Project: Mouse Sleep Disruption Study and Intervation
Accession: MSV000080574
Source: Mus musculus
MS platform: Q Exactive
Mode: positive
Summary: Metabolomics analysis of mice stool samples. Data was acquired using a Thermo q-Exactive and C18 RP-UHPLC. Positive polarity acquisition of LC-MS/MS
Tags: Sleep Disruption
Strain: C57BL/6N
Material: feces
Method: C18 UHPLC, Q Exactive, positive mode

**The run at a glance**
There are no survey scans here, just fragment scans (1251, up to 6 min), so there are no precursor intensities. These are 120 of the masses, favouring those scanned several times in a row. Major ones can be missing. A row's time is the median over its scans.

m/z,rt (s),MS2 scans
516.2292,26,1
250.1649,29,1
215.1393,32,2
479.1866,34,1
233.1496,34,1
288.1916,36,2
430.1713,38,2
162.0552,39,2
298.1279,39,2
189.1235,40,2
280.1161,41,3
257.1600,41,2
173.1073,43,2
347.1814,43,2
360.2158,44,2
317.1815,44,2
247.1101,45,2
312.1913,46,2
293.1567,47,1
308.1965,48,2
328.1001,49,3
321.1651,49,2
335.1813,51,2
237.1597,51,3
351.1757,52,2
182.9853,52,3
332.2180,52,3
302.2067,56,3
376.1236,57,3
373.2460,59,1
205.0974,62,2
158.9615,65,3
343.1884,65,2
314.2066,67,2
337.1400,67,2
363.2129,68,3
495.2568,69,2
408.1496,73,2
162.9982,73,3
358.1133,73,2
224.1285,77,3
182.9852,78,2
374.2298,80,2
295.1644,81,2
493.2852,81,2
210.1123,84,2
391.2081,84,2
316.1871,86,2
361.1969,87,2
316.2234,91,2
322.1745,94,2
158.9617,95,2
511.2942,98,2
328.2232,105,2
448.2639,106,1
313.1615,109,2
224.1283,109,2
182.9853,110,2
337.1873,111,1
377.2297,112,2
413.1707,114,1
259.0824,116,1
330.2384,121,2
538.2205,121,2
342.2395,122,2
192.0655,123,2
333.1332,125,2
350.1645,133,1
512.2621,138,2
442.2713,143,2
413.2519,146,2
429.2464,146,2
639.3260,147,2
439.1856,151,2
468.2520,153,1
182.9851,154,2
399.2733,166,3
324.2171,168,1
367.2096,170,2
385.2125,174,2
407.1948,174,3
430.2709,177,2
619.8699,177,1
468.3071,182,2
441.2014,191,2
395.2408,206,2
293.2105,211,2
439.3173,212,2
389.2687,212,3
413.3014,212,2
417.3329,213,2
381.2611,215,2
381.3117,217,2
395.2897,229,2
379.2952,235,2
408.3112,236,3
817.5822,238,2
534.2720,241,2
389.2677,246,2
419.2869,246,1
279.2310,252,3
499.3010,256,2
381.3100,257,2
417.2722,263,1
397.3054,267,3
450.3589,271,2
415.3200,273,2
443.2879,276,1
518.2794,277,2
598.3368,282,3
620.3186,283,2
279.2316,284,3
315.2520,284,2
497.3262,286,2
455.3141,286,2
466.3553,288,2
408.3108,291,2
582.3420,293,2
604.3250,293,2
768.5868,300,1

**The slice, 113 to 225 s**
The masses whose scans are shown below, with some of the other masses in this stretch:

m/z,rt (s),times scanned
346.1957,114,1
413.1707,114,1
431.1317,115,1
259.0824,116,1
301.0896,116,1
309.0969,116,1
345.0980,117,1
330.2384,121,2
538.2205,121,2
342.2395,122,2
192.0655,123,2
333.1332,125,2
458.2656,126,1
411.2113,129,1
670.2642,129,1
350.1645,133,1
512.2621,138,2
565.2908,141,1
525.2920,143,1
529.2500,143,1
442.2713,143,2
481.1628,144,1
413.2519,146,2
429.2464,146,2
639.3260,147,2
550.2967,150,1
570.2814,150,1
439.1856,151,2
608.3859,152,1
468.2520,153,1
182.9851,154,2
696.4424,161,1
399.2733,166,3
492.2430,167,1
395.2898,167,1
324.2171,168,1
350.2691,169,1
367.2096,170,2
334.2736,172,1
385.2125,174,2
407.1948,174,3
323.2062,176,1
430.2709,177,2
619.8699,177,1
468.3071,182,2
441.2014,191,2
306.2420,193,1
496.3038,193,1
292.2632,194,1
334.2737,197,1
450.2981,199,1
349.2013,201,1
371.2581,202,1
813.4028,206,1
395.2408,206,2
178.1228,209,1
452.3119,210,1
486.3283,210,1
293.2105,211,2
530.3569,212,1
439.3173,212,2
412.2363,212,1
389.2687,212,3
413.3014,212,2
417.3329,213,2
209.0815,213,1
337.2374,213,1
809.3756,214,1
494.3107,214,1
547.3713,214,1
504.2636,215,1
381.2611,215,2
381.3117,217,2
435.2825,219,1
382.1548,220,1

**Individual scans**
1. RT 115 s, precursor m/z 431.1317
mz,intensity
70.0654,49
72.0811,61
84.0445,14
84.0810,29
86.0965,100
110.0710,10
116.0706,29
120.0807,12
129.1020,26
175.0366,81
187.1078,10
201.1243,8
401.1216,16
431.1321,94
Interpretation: Mass differences fit CH2O to 401.1216. Low-mass fragments fit 120.0807 C8H10N+, 116.0706 C5H10NO2+, 86.0965 C5H12N+, 84.0810 C5H10N+, 84.0445 C4H6NO+, 72.0811 C4H10N+, 70.0654 C4H8N+. Commonly read as 86.0965 (leucine or isoleucine immonium), 84.0810 (lysine or pipecolate immonium), 70.0654 (proline immonium), though other structures fit. Formula: undetermined. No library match.

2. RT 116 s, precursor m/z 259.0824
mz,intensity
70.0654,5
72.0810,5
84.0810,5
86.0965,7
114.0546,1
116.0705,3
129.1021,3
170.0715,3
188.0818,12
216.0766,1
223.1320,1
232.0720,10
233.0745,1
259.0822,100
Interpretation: Ion formula probably C12H11N4O3+. A better scan would help confirm this.

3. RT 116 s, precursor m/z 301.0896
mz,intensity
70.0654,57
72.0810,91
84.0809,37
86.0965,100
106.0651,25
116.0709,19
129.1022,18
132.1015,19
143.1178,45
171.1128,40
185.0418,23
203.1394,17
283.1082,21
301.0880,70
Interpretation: Low-mass fragments fit 116.0709 C5H10NO2+, 106.0651 C7H8N+, 86.0965 C5H12N+, 84.0809 C5H10N+, 72.0810 C4H10N+, 70.0654 C4H8N+. Commonly read as 86.0965 (leucine or isoleucine immonium), 84.0809 (lysine or pipecolate immonium), 70.0654 (proline immonium), though other structures fit. Formula: undetermined. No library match.

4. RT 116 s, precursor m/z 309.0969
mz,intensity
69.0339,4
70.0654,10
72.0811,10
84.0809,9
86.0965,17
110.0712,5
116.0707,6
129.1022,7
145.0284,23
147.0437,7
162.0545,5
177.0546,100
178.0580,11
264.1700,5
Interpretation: Mass differences fit C5H8O4 to 177.0546. Low-mass fragments fit 116.0707 C5H10NO2+, 86.0965 C5H12N+, 84.0809 C5H10N+, 72.0811 C4H10N+, 70.0654 C4H8N+. Commonly read as 86.0965 (leucine or isoleucine immonium), though other structures fit. Formula: undetermined. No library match.

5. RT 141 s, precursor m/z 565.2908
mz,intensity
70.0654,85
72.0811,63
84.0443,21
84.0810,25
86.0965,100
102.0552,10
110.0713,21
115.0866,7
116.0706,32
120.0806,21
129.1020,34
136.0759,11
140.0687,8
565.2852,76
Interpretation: Low-mass fragments fit 120.0806 C8H10N+, 116.0706 C5H10NO2+, 115.0866 C5H11N2O+, 102.0552 C4H8NO2+, 86.0965 C5H12N+, 84.0810 C5H10N+, 84.0443 C4H6NO+, 72.0811 C4H10N+, 70.0654 C4H8N+. Commonly read as 120.0806 (phenylalanine immonium), 86.0965 (leucine or isoleucine immonium), 84.0810 (lysine or pipecolate immonium), though other structures fit. Formula: undetermined. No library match.

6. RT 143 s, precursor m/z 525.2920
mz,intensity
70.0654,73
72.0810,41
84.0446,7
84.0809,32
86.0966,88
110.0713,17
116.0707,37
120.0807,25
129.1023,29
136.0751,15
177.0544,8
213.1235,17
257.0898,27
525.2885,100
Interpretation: Low-mass fragments fit 120.0807 C8H10N+, 116.0707 C5H10NO2+, 86.0966 C5H12N+, 84.0809 C5H10N+, 84.0446 C4H6NO+, 72.0810 C4H10N+, 70.0654 C4H8N+. Commonly read as 120.0807 (phenylalanine immonium), 86.0966 (leucine or isoleucine immonium), 84.0809 (lysine or pipecolate immonium), though other structures fit. Formula: undetermined. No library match.

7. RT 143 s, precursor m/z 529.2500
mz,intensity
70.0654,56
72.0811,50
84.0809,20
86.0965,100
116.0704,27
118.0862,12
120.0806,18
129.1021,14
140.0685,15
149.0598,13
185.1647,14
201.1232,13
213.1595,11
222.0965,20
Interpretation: Low-mass fragments fit 120.0806 C8H10N+, 118.0862 C5H12NO2+, 116.0704 C5H10NO2+, 86.0965 C5H12N+, 84.0809 C5H10N+, 72.0811 C4H10N+, 70.0654 C4H8N+. Commonly read as 120.0806 (phenylalanine immonium), 86.0965 (leucine or isoleucine immonium), 84.0809 (lysine or pipecolate immonium), though other structures fit. Formula: undetermined. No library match.

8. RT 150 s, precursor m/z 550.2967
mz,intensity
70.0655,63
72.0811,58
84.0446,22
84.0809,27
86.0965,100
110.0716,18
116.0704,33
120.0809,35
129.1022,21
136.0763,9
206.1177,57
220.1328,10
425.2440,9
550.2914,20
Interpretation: Low-mass fragments fit 136.0763 C8H10NO+, 120.0809 C8H10N+, 116.0704 C5H10NO2+, 86.0965 C5H12N+, 84.0809 C5H10N+, 84.0446 C4H6NO+, 72.0811 C4H10N+, 70.0655 C4H8N+. Commonly read as 120.0809 (phenylalanine immonium), 86.0965 (leucine or isoleucine immonium), 84.0809 (lysine or pipecolate immonium), though other structures fit. Formula: undetermined. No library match.

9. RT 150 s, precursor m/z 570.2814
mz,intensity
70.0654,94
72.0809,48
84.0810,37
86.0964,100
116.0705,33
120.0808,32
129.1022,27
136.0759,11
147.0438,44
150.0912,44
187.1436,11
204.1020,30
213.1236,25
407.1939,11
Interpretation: Low-mass fragments fit 120.0808 C8H10N+, 116.0705 C5H10NO2+, 86.0964 C5H12N+, 84.0810 C5H10N+, 72.0809 C4H10N+, 70.0654 C4H8N+. Commonly read as 120.0808 (phenylalanine immonium), 86.0964 (leucine or isoleucine immonium), 84.0810 (lysine or pipecolate immonium), though other structures fit. Formula: undetermined. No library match.

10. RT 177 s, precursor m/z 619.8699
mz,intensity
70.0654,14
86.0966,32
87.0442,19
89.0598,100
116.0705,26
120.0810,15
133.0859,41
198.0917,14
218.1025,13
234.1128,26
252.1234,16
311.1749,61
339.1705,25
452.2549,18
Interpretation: Low-mass fragments fit 120.0810 C8H10N+, 116.0705 C5H10NO2+, 89.0598 C4H9O2+, 87.0442 C4H7O2+, 86.0966 C5H12N+, 70.0654 C4H8N+. Commonly read as 89.0598 (polyethylene glycol unit), 86.0966 (leucine or isoleucine immonium), though other structures fit. Formula: undetermined. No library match.

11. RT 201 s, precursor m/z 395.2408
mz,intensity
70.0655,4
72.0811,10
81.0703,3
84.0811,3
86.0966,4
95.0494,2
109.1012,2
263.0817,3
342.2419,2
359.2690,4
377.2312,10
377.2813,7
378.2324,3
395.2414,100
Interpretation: Mass differences fit H2O to 377.2312. Low-mass fragments fit 109.1012 C8H13+, 86.0966 C5H12N+, 84.0811 C5H10N+, 81.0703 C6H9+, 72.0811 C4H10N+, 70.0655 C4H8N+. Commonly read as 86.0966 (leucine or isoleucine immonium), 84.0811 (lysine or pipecolate immonium), 70.0655 (proline immonium), though other structures fit. Formula: undetermined. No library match.

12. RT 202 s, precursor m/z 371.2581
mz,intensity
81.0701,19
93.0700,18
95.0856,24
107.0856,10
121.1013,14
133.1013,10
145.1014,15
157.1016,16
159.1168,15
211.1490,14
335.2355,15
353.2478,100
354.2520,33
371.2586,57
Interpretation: Likely formula C24H38O5 ([M+H-2H2O]+, ion C24H35O3+). Confidence 0.82.
Peak formulas, by exact mass: 81.0701: C6H9+; 93.0700: C7H9+; 95.0856: C7H11+; 107.0856: C8H11+; 121.1013: C9H13+; 133.1013: C10H13+; 145.1014: C11H13+; 157.1016: C12H13+; 159.1168: C12H15+; 211.1490: C16H19+; 335.2355: C24H31O+ (loss of 2 H2O); 353.2478: C24H33O2+ (loss of H2O); 371.2586: precursor

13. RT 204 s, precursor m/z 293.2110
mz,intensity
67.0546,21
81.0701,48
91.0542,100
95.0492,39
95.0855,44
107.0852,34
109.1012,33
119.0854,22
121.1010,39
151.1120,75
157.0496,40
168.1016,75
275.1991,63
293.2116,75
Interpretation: Low-mass fragments fit 121.1010 C9H13+, 119.0854 C9H11+, 109.1012 C8H13+, 107.0852 C8H11+, 95.0855 C7H11+, 91.0542 C7H7+, 81.0701 C6H9+, 67.0546 C5H7+. Commonly read as 91.0542 (benzyl or tropylium), though other structures fit. Formula: undetermined. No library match.

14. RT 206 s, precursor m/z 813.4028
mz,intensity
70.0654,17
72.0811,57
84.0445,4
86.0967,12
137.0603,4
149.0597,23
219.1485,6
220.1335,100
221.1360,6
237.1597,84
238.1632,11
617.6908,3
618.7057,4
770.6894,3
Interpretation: Low-mass fragments fit 86.0967 C5H12N+, 72.0811 C4H10N+, 70.0654 C4H8N+. Commonly read as 70.0654 (proline immonium), though other structures fit. Formula: undetermined. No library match.

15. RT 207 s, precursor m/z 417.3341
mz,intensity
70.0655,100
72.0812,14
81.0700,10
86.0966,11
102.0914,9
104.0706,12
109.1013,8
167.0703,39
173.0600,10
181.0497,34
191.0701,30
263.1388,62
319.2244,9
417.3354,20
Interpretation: Ion formula probably C22H45N2O5+. A better scan would help confirm this. Confidence 0.79.
Peak formulas, by exact mass: 70.0655: C4H8N+; 72.0812: C4H10N+; 81.0700: C6H9+; 86.0966: C5H12N+; 102.0914: C5H12NO+; 104.0706: C4H10NO2+; 109.1013: C8H13+; 167.0703: C9H11O3+; 173.0600: C11H9O2+; 181.0497: C9H9O4+; 191.0701: C11H11O3+; 319.2244: C15H31N2O5+ (loss of C7H14); 417.3354: precursor

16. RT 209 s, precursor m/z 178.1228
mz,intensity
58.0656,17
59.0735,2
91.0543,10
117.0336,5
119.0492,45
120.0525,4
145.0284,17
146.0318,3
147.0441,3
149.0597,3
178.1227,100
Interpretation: Likely formula C11H16NO ([M]+, ion C11H16NO+). A better scan would help confirm this. Confidence 0.75.
Ranked candidates for C11H16NO [M]+: 0.23 (3-formylphenyl)methyl-trimethylazanium, C[N+](C)(C)Cc1cccc(C=O)c1; 0.13 trimethyl(phenacyl)azanium, C[N+](C)(C)CC(=O)c1ccccc1; 0.08 (2-formylphenyl)methyl-trimethylazanium, C[N+](C)(C)Cc1ccccc1C=O; 0.03 (4-formylphenyl)methyl-trimethylazanium, C[N+](C)(C)Cc1ccc(C=O)cc1; 0.53 none of these
Peak formulas, by exact mass: 58.0656: C3H8N+; 91.0543: C7H7+ (loss of C4H9NO); 119.0492: C8H7O+ (loss of C3H9N); 178.1227: precursor

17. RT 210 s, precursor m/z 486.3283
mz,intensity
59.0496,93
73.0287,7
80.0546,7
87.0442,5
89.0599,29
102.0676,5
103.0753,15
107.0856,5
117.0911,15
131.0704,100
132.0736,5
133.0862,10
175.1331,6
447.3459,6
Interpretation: Low-mass fragments fit 89.0599 C4H9O2+, 73.0287 C3H5O2+, 59.0496 C3H7O+. Commonly read as 89.0599 (polyethylene glycol unit), though other structures fit. Candidate ion formulas, none certain: C22H48NO10+, score 0.17. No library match.

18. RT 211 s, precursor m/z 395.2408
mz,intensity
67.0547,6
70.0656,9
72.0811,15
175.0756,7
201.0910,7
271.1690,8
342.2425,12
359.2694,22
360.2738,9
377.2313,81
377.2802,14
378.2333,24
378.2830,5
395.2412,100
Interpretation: Mass differences fit H2O to 377.2313. Low-mass fragments fit 72.0811 C4H10N+, 70.0656 C4H8N+, 67.0547 C5H7+. Formula: undetermined. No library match.

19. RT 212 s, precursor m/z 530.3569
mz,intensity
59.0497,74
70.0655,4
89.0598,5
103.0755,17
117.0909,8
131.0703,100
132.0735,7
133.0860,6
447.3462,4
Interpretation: Ion formula probably C24H52NO11+. Confidence 0.61.
Peak formulas, by exact mass: 59.0497: C3H7O+; 89.0598: C4H9O2+; 103.0755: C5H11O2+; 117.0909: C6H13O2+; 131.0703: C6H11O3+; 133.0860: C6H13O3+

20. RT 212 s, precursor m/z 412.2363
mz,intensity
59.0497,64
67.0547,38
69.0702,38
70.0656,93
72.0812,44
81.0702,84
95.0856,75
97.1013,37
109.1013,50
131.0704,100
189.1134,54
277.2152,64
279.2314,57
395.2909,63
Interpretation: Low-mass fragments fit 109.1013 C8H13+, 97.1013 C7H13+, 95.0856 C7H11+, 81.0702 C6H9+, 72.0812 C4H10N+, 70.0656 C4H8N+, 69.0702 C5H9+, 67.0547 C5H7+, 59.0497 C3H7O+. Commonly read as 70.0656 (proline immonium), though other structures fit. Formula: undetermined. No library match.

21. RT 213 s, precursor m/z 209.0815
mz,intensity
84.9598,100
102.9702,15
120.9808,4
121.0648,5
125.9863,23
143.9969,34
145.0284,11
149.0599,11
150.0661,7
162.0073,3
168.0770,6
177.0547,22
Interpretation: Ion formula probably C11H13O4+. A better scan would help confirm this. Some main peaks are unassigned, so the spectrum may be mixed.

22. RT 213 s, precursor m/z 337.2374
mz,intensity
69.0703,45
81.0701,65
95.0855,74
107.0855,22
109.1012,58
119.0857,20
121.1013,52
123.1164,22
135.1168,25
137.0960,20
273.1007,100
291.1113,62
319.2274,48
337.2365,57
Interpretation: Mass differences fit H2O to 319.2274. Low-mass fragments fit 135.1168 C10H15+, 123.1164 C9H15+, 121.1013 C9H13+, 119.0857 C9H11+, 109.1012 C8H13+, 107.0855 C8H11+, 95.0855 C7H11+, 81.0701 C6H9+, 69.0703 C5H9+. Formula: undetermined. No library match.

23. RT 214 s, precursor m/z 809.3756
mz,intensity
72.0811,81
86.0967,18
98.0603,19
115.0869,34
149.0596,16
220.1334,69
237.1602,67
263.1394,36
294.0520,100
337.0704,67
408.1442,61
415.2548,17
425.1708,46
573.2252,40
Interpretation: Low-mass fragments fit 115.0869 C5H11N2O+, 86.0967 C5H12N+, 72.0811 C4H10N+. Commonly read as 86.0967 (leucine or isoleucine immonium), though other structures fit. Formula: undetermined. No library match.

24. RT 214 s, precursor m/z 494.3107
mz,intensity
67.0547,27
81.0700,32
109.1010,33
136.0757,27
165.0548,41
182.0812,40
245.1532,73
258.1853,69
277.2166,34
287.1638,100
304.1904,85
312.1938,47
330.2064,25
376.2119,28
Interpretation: Likely formula C27H43NO7 ([M+H]+, ion C27H44NO7+). Confidence 0.88.
Peak formulas, by exact mass: 67.0547: C5H7+; 81.0700: C6H9+; 109.1010: C8H13+; 136.0757: C8H10NO+; 165.0548: C9H9O3+; 182.0812: C9H12NO3+; 245.1532: C16H21O2+; 258.1853: C17H24NO+; 277.2166: C18H29O2+; 287.1638: C18H23O3+; 304.1904: C18H26NO3+; 312.1938: C17H28O5+•; 330.2064: C20H28NO3+; 376.2119: C21H30NO5+

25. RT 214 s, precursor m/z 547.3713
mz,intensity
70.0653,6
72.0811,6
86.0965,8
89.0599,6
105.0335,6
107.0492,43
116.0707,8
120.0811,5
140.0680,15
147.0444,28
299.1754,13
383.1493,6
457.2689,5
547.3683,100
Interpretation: Low-mass fragments fit 120.0811 C8H10N+, 116.0707 C5H10NO2+, 89.0599 C4H9O2+, 86.0965 C5H12N+, 72.0811 C4H10N+, 70.0653 C4H8N+. Commonly read as 86.0965 (leucine or isoleucine immonium), though other structures fit. Formula: undetermined. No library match.

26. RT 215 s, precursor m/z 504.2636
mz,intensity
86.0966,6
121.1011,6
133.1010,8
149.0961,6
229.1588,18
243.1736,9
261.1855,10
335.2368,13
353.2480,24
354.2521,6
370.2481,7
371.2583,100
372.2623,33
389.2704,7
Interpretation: The ion is C24H42NO8S+.

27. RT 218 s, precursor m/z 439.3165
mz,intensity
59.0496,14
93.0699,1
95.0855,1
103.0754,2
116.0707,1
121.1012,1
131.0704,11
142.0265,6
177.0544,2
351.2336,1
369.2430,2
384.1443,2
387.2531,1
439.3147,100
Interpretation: Low-mass fragments fit 121.1012 C9H13+, 116.0707 C5H10NO2+, 95.0855 C7H11+, 93.0699 C7H9+, 59.0496 C3H7O+. Formula: undetermined. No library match.

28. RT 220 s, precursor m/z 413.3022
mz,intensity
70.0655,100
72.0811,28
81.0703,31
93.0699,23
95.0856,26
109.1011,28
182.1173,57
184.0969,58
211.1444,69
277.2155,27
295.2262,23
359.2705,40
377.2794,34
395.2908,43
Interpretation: Ion formula probably C22H41N2O5+. Confidence 0.78.
Peak formulas, by exact mass: 70.0655: C4H8N+; 72.0811: C4H10N+; 81.0703: C6H9+; 93.0699: C7H9+; 95.0856: C7H11+; 109.1011: C8H13+; 182.1173: C10H16NO2+; 184.0969: C9H14NO3+; 211.1444: C11H19N2O2+; 277.2155: C18H29O2+; 295.2262: C18H31O3+; 359.2705: C22H35N2O2+ (loss of 3 H2O); 377.2794: C22H37N2O3+ (loss of 2 H2O); 395.2908: C22H39N2O4+ (loss of H2O)

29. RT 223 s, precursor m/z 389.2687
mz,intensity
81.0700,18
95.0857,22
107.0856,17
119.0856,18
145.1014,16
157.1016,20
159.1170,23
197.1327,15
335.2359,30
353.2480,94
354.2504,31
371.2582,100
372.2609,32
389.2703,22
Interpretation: Likely formula C24H40O6 ([M+H-2H2O]+, ion C24H37O4+). Confidence 0.82. Class: Steroids and steroid derivatives.
Ranked candidates: 0.11 3beta,7alpha,12alpha-Trihydroxychol-5-en-24-oic Acid, CC(CCC(=O)O)C1CCC2C3C(O)C=C4CC(O)CCC4(C)C3CC(O)C12C as [M+H-H2O]+; 0.05 CC(CCC(=O)O)C1CCC2C3C(O)C(O)C4CC(O)CCC4(C)C3CC(O)C12C as [M+H-2H2O]+; 0.04 CC(CCC(=O)O)C1CCC2C3C(=O)C(O)C4CC(O)CCC4(C)C3CCC12C as [M+H-H2O]+; 0.80 none of these
Peak formulas, by exact mass: 81.0700: C6H9+; 95.0857: C7H11+; 107.0856: C8H11+; 119.0856: C9H11+; 145.1014: C11H13+; 157.1016: C12H13+; 159.1170: C12H15+; 197.1327: C15H17+; 335.2359: C24H31O+ (loss of 3 H2O); 353.2480: C24H33O2+ (loss of 2 H2O); 371.2582: C24H35O3+ (loss of H2O); 389.2703: precursor

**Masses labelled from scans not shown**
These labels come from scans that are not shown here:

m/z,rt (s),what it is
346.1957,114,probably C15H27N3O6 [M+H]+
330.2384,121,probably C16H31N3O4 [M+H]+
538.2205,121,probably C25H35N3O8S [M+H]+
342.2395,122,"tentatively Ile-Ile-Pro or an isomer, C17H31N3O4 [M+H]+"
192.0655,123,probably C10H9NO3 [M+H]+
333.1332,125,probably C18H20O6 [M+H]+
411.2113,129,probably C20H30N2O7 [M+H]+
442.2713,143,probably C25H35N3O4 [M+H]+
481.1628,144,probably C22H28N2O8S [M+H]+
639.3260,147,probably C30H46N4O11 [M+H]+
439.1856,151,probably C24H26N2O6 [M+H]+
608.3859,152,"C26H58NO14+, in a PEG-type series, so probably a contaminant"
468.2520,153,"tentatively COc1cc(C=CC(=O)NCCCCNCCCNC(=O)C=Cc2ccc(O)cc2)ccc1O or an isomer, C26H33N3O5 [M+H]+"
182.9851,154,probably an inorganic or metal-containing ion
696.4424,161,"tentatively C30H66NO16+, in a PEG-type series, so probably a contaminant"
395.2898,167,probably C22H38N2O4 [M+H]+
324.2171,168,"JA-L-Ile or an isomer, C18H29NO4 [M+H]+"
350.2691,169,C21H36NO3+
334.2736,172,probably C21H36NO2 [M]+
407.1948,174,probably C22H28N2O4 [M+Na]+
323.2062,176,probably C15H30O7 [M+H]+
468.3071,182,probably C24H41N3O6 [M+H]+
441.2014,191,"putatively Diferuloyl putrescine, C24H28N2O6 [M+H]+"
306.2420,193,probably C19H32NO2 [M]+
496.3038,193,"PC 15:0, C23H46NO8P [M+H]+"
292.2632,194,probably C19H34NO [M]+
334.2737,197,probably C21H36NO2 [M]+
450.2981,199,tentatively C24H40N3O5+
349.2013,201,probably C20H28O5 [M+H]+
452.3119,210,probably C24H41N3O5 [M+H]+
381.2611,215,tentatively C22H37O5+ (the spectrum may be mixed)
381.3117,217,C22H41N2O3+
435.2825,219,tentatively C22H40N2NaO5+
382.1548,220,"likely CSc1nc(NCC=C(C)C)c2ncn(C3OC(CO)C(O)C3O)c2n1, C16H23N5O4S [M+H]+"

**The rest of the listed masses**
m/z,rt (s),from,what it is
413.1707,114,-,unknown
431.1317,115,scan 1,unknown
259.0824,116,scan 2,tentatively C12H11N4O3+
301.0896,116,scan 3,unknown
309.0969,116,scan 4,unknown
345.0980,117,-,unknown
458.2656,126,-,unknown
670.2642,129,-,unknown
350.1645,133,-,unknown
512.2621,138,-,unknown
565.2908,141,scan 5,unknown
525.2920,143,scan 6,unknown
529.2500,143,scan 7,unknown
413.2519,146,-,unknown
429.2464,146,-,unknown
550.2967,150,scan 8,unknown
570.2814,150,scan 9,unknown
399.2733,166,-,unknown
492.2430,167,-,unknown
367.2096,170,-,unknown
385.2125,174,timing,probably [M+H]+ of the molecule that gives 407.1948 (C22H28N2O4)
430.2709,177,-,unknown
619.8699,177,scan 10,unknown
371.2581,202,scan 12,probably C24H38O5 [M+H-2H2O]+
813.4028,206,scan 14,unknown
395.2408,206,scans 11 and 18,unknown
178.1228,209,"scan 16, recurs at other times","probably C11H16NO [M]+ (perhaps background, or a peak's tail)"
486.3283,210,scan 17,unknown
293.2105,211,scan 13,unknown
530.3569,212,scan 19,tentatively C24H52NO11+
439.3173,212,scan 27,unknown
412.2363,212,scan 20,unknown
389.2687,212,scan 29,probably C24H40O6 [M+H-2H2O]+
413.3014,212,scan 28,tentatively C22H41N2O5+
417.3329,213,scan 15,tentatively C22H45N2O5+
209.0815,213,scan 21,tentatively C11H13O4+ (the spectrum may be mixed)
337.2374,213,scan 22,unknown
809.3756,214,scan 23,unknown
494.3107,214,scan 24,probably C27H43NO7 [M+H]+
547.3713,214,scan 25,unknown
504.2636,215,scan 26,probably C24H42NO8S+

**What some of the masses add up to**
- At 174 s, 2 masses probably come from one molecule, C22H28N2O4: 407.1948 [M+Na]+ and 385.2125 [M+H]+.